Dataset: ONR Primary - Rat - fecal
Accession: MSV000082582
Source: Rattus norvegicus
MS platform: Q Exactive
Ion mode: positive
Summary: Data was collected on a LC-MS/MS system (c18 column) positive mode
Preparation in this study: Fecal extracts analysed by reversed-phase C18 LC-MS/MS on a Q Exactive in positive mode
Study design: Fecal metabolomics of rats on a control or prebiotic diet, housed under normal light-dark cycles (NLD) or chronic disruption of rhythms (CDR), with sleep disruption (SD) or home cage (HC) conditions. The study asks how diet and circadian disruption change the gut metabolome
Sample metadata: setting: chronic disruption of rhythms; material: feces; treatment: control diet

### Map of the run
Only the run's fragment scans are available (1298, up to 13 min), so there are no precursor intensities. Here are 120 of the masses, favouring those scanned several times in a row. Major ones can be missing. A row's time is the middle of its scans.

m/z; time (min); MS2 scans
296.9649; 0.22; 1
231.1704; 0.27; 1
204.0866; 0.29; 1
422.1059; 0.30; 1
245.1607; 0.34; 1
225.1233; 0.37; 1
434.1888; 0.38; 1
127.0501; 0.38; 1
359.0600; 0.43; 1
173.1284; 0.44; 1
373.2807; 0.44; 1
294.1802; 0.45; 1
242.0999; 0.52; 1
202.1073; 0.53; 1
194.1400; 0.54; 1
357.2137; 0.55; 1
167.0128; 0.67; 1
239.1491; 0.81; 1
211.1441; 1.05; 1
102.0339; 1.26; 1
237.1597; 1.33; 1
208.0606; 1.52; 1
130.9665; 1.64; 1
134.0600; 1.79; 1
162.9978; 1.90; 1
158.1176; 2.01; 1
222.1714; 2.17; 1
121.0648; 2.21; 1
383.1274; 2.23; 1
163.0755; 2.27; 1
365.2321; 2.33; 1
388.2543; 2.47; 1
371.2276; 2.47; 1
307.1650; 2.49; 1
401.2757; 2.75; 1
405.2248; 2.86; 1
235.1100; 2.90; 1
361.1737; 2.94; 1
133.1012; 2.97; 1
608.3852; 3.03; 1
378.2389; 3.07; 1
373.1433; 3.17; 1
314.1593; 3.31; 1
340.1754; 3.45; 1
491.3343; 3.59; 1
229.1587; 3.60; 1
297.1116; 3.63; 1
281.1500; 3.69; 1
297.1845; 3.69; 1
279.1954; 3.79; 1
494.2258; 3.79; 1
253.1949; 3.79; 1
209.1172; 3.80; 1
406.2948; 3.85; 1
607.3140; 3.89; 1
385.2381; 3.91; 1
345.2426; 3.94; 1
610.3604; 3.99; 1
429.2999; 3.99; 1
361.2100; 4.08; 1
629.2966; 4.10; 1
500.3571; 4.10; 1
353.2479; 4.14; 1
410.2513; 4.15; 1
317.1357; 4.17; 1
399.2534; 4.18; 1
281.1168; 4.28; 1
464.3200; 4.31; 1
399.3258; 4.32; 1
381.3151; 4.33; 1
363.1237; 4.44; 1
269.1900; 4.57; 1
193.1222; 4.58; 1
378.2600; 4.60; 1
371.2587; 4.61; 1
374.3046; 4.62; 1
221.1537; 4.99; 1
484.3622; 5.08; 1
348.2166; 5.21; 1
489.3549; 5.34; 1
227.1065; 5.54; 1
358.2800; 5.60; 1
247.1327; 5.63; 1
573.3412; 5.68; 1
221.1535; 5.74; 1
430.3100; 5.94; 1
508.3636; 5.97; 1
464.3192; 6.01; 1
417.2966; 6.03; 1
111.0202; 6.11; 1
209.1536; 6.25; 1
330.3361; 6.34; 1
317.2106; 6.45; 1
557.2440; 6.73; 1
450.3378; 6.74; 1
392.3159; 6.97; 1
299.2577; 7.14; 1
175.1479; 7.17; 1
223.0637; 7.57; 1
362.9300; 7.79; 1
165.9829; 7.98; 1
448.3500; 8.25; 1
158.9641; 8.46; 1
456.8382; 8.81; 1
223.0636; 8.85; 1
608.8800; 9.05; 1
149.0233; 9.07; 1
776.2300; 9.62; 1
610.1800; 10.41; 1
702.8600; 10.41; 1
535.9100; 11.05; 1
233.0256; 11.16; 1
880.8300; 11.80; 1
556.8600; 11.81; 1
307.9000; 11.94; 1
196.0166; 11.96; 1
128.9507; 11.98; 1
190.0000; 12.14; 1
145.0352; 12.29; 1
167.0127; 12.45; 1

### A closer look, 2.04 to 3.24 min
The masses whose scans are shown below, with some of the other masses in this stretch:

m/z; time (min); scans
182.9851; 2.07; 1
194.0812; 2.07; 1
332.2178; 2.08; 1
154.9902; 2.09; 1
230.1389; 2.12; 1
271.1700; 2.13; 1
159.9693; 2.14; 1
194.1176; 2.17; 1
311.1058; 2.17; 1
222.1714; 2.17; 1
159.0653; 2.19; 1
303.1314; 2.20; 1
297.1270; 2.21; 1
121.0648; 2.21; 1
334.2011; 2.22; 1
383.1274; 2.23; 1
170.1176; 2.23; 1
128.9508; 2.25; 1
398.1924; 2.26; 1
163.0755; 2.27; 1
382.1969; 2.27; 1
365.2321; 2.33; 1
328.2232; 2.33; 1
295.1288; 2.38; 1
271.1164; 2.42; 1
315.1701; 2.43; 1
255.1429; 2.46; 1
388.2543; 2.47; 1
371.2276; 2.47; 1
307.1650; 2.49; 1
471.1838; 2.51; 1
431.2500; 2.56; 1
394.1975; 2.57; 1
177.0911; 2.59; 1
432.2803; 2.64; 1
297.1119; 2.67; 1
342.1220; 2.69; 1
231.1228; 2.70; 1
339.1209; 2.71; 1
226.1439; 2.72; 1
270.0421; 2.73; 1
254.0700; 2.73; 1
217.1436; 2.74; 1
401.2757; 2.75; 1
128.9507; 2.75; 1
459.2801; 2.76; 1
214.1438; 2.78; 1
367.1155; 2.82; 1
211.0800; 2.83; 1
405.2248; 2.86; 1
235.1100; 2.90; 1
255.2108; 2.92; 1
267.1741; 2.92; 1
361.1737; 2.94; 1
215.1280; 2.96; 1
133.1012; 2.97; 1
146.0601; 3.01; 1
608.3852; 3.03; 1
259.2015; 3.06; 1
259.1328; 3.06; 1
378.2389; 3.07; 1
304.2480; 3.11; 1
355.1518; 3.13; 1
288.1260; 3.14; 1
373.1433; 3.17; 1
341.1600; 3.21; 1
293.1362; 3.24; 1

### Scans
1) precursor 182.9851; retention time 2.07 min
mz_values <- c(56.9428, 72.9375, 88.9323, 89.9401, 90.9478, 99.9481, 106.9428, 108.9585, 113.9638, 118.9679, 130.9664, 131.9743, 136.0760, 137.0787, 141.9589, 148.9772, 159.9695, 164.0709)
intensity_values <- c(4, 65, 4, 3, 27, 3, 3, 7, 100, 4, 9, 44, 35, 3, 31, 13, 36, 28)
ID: Reads as inorganic or metal-containing ion.

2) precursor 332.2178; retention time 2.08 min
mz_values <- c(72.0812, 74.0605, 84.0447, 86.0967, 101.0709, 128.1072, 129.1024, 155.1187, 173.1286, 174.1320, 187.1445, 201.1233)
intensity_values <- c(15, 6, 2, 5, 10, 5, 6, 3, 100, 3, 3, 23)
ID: Likely formula C15H29N3O5 ([M+H]+, ion C15H30N3O5+).
Assigned peaks:
72.0812 = C4H10N+
74.0605 = C3H8NO+
86.0967 = C5H12N+
101.0709 = C4H9N2O+
128.1072 = C7H14NO+
129.1024 = C6H13N2O+
173.1286 = C8H17N2O2+
201.1233 = C9H17N2O3+
Chance of each structure for C15H29N3O5 [M+H]+:
Thr-Val-Leu, CC(C)CC(NC(=O)C(NC(=O)C(N)C(C)O)C(C)C)C(=O)O, p=21%
Thr-Val-Ile, CCC(C)C(NC(=O)C(NC(=O)C(N)C(C)O)C(C)C)C(=O)O, p=9%
none of these, p=70%

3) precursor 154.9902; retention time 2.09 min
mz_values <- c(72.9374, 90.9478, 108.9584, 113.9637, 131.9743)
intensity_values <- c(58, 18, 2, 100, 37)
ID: Reads as inorganic or metal-containing ion.

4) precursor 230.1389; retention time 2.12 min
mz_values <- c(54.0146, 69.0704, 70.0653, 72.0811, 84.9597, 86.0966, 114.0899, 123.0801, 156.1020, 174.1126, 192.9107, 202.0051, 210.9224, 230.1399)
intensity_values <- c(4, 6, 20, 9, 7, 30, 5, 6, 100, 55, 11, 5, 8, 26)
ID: Tentative composition C11H20NO4+. This ion alone may not settle the call.
Assigned peaks:
69.0704 = C5H9+
70.0653 = C4H8N+
72.0811 = C4H10N+
86.0966 = C5H12N+
123.0801 = C8H11O+
156.1020 = C8H14NO2+
174.1126 = C8H16NO3+
230.1399 = precursor

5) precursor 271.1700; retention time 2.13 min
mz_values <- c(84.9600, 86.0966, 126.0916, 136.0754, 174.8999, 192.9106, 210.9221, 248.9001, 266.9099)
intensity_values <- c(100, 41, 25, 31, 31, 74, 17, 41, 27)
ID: Low-mass fragments fit 86.0966 C5H12N+.

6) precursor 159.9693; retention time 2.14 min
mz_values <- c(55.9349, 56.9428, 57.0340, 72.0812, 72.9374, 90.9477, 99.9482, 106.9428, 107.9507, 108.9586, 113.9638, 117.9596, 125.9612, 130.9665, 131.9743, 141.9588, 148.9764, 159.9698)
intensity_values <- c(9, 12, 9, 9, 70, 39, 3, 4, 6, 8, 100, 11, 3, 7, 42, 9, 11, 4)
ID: Reads as inorganic or metal-containing ion.

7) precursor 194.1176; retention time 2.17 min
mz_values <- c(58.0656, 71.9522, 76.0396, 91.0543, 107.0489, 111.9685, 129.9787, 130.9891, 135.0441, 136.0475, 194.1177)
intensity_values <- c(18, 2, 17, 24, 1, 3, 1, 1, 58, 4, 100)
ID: Tentatively (4-carboxyphenyl)methyl-trimethylazanium, C[N+](C)(C)Cc1ccc(C(=O)O)cc1 or a related isomer (C11H16NO2, [M]+).
Assigned peaks:
58.0656 = C3H8N+
76.0396 = C2H6NO2+
91.0543 = C7H7+
135.0441 = C8H7O2+
194.1177 = precursor
Chance of each structure for C11H16NO2 [M]+:
(4-carboxyphenyl)methyl-trimethylazanium, C[N+](C)(C)Cc1ccc(C(=O)O)cc1, p=46%
(3-carboxyphenyl)methyl-trimethylazanium, C[N+](C)(C)Cc1cccc(C(=O)O)c1, p=6%
none of these, p=48%

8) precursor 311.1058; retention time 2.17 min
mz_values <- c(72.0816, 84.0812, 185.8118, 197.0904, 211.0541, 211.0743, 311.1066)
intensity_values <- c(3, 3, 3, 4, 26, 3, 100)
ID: Tentative formulas, best first: C14H19N2O4S+, score 0.31. Low-mass fragments fit 84.0812 C5H10N+.

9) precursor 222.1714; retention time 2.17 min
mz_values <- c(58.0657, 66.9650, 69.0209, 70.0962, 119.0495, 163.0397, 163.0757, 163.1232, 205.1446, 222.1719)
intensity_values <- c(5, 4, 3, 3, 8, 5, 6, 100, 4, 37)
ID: Likely formula C11H19N5 ([M+H]+, ion C11H20N5+).
Assigned peaks:
58.0657 = C3H8N+
163.1232 = C10H15N2+
205.1446 = C11H17N4+
222.1719 = precursor

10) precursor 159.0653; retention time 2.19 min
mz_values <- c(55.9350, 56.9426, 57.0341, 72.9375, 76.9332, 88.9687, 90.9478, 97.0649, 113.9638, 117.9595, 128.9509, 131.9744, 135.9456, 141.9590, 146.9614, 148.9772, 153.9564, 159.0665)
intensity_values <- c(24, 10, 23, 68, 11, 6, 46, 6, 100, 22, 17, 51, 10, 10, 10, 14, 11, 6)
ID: Tentative composition C7H11O4+. This spectrum alone may not be enough to confirm it. Much of the strong signal is not assigned to this ion.

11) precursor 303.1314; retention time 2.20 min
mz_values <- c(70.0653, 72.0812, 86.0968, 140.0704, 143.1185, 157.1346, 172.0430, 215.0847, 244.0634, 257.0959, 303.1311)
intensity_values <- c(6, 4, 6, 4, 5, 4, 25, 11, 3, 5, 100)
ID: Ion formula C14H20N2NaO4+; adduct and structure open. This ion alone may not settle the call.

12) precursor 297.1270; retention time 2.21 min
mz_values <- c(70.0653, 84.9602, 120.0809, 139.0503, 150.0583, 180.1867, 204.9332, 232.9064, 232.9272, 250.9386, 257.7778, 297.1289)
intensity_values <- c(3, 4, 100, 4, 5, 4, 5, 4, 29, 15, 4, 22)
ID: Likely H-Phe-Met-OH, CSCCC(NC(=O)C(N)Cc1ccccc1)C(=O)O or a close isomer (C14H20N2O3S, [M+H]+).
Assigned peaks:
120.0809 = C8H10N+
150.0583 = C5H12NO2S+
297.1289 = precursor

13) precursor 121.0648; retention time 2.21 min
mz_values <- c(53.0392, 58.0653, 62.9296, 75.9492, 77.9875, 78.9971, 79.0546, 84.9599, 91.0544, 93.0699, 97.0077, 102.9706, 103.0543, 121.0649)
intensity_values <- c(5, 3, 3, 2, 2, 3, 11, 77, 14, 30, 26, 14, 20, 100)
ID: Ion formula C8H9O+; adduct and structure open.

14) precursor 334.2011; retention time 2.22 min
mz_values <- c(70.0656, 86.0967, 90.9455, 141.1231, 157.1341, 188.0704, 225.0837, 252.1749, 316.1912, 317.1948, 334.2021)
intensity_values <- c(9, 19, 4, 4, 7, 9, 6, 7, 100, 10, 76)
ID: [M+H]+ of C19H27NO4; best candidate, uncertain: Drotebanol, COc1ccc2c(c1OC)C13CCN(C)C(C2)C1(O)CCC(O)C3.
Assigned peaks:
70.0656 = C4H8N+
86.0967 = C5H12N+
188.0704 = C11H10NO2+
252.1749 = C18H22N+
316.1912 = C19H26NO3+
334.2021 = precursor
Chance of each structure for C19H27NO4 [M+H]+:
Drotebanol, COc1ccc2c(c1OC)C13CCN(C)C(C2)C1(O)CCC(O)C3, p=57%
none of these, p=43%

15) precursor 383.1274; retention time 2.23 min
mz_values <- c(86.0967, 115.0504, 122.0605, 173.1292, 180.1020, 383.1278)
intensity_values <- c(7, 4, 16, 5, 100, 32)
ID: Tentative formulas, best first: C17H23N2O6S+, score 0.71. The first would be C17H22N2O6S as [M+H]+. Assuming C17H23N2O6S+: fragment formulas: 180.1020 C10H14NO2+, 173.1292 C8H17N2O2+, 122.0605 C7H8NO+, 115.0504 C4H7N2O2+, 86.0967 C5H12N+.

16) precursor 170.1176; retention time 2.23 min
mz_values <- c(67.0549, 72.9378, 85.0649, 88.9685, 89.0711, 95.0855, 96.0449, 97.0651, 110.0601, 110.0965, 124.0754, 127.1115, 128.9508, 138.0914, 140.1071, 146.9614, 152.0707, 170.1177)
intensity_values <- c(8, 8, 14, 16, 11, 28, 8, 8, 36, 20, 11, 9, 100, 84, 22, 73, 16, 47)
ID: Likely formula C9H15NO2 ([M+H]+, ion C9H16NO2+).

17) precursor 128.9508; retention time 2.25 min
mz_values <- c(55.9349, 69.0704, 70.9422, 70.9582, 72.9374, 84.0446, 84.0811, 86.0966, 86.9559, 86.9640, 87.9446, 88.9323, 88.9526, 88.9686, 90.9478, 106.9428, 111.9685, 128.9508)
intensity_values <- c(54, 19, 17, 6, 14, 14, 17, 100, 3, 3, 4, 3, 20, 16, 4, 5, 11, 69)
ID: Reads as inorganic or metal-containing ion.

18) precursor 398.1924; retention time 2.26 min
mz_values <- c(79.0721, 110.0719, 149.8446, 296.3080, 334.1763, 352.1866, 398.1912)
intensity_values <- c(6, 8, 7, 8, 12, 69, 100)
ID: Tentative formulas, best first: C18H28N3O7+, score 0.68. The first would be C18H27N3O7 as [M+H]+. Assuming C18H28N3O7+: assigned product ions: 352.1866 C17H26N3O5+, 334.1763 C17H24N3O4+, 110.0719 C5H8N3+. Losses from the precursor: CH2O2 to 352.1866, CH2O2 + H2O to 334.1763.

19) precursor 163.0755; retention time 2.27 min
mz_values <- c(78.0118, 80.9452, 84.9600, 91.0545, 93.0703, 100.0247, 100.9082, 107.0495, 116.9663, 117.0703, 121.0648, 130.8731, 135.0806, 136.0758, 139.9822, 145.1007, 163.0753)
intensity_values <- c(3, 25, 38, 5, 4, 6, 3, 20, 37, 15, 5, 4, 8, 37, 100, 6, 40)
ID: Ion formula C10H11O2+; adduct and structure open. Much of the strong signal is not assigned to this ion.

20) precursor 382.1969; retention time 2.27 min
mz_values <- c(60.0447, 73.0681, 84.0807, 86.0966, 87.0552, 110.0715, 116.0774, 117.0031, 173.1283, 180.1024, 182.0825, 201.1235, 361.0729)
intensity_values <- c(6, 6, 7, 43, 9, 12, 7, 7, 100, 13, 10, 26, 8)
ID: Likely formula C18H27N3O6 ([M+H]+, ion C18H28N3O6+). Class: Polypeptides.
Assigned peaks:
60.0447 = C2H6NO+
84.0807 = C5H10N+
86.0966 = C5H12N+
87.0552 = C3H7N2O+
110.0715 = C5H8N3+
173.1283 = C8H17N2O2+
180.1024 = C10H14NO2+
201.1235 = C9H17N2O3+
Chance of each structure for C18H27N3O6 [M+H]+:
Ser-Ile-Tyr, CCC(C)C(NC(=O)C(N)CO)C(=O)NC(Cc1ccc(O)cc1)C(=O)O, p=7%
Ser-Leu-Tyr, CC(C)CC(NC(=O)C(N)CO)C(=O)NC(Cc1ccc(O)cc1)C(=O)O, p=6%
none of these, p=87%

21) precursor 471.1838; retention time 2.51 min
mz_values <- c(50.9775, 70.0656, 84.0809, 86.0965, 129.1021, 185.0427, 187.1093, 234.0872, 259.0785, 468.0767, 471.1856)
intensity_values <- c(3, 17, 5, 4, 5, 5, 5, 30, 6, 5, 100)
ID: Low-mass fragments fit 129.1021 C6H13N2O+, 86.0965 C5H12N+, 84.0809 C5H10N+, 70.0656 C4H8N+.

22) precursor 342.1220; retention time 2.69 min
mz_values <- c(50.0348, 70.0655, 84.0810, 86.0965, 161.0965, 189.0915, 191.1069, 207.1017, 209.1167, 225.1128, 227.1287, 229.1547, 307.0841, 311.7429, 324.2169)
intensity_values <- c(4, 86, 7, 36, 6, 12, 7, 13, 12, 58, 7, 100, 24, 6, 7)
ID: Tentative composition C12H24NO8S+. Much of the strong signal is not assigned to this ion.

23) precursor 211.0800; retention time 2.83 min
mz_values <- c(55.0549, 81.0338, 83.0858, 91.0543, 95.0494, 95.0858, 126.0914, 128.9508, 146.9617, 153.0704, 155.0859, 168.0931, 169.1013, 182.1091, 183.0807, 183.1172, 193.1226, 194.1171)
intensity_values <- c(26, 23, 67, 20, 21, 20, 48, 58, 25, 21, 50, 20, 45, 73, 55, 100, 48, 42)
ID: Low-mass fragments fit 95.0858 C7H11+, 95.0494 C6H7O+, 91.0543 C7H7+, 83.0858 C6H11+, 81.0338 C5H5O+, 55.0549 C4H7+.

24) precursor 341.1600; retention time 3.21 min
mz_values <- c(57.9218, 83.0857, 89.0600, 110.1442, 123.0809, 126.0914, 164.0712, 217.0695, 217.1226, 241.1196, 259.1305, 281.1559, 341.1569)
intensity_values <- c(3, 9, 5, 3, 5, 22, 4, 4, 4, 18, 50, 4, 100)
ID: Low-mass fragments fit 126.0914 C7H12NO+, 123.0809 C8H11O+, 89.0600 C4H9O2+, 83.0857 C6H11+.

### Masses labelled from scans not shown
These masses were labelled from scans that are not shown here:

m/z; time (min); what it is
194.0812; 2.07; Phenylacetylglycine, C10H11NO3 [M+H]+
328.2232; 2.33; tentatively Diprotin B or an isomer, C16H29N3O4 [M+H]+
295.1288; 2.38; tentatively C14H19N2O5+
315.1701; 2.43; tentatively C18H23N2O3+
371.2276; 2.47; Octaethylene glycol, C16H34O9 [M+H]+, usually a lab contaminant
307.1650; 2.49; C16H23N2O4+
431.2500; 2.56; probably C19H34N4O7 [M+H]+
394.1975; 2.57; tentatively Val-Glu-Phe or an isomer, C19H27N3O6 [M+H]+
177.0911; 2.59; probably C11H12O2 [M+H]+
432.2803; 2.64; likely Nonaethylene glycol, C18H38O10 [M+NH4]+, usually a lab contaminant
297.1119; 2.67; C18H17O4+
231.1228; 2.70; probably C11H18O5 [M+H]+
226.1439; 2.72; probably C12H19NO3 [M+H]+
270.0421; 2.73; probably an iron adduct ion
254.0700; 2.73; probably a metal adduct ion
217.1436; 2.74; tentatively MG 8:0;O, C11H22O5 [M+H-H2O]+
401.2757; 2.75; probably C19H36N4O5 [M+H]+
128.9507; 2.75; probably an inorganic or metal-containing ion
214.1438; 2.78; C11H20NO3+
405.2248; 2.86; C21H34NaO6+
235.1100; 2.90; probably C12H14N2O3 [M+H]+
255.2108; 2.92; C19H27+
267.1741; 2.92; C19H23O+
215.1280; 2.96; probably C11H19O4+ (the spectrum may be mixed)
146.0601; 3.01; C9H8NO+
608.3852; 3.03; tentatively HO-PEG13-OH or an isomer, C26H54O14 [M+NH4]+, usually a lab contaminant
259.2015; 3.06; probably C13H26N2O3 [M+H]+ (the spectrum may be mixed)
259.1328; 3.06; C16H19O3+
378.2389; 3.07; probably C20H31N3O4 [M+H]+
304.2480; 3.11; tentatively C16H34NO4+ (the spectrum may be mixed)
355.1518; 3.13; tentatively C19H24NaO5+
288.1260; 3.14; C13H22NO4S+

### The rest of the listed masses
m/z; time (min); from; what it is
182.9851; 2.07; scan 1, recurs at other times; probably an inorganic or metal-containing ion (perhaps background, or a peak's tail)
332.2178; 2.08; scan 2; probably C15H29N3O5 [M+H]+
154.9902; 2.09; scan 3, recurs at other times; probably an inorganic or metal-containing ion (perhaps background, or a peak's tail)
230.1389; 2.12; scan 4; tentatively C11H20NO4+
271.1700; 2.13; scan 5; unknown
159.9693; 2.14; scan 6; probably an inorganic or metal-containing ion
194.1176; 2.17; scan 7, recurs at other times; tentatively (4-carboxyphenyl)methyl-trimethylazanium or an isomer, C11H16NO2 [M]+, usually a lab contaminant (perhaps background, or a peak's tail)
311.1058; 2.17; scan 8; unknown
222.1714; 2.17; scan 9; probably C11H19N5 [M+H]+
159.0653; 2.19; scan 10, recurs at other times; tentatively C7H11O4+ (the spectrum may be mixed) (perhaps background, or a peak's tail)
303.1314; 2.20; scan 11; probably C14H20N2NaO4+
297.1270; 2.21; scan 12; likely H-Phe-Met-OH or an isomer, C14H20N2O3S [M+H]+
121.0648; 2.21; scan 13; probably C8H9O+
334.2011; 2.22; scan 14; tentatively Drotebanol, C19H27NO4 [M+H]+
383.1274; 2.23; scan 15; unknown
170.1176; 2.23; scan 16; probably C9H15NO2 [M+H]+
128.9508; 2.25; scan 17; probably an inorganic or metal-containing ion
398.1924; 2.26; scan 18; unknown
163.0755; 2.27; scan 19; probably C10H11O2+ (the spectrum may be mixed)
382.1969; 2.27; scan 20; probably C18H27N3O6 [M+H]+
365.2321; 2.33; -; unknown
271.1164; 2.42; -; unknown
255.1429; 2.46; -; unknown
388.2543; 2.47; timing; probably [M+NH4]+ of the molecule that gives 371.2276 (Octaethylene glycol), usually a lab contaminant
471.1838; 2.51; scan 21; unknown
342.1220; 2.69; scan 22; tentatively C12H24NO8S+ (the spectrum may be mixed)
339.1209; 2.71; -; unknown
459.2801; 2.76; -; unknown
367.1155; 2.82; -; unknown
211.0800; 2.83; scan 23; unknown
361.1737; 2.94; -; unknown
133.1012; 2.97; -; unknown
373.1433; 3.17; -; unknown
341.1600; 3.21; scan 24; unknown
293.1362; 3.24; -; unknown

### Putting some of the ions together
- At 2.47 min, 2 masses probably come from one molecule, Octaethylene glycol (C16H34O9), usually a lab contaminant: 371.2276 [M+H]+ and 388.2543 [M+NH4]+.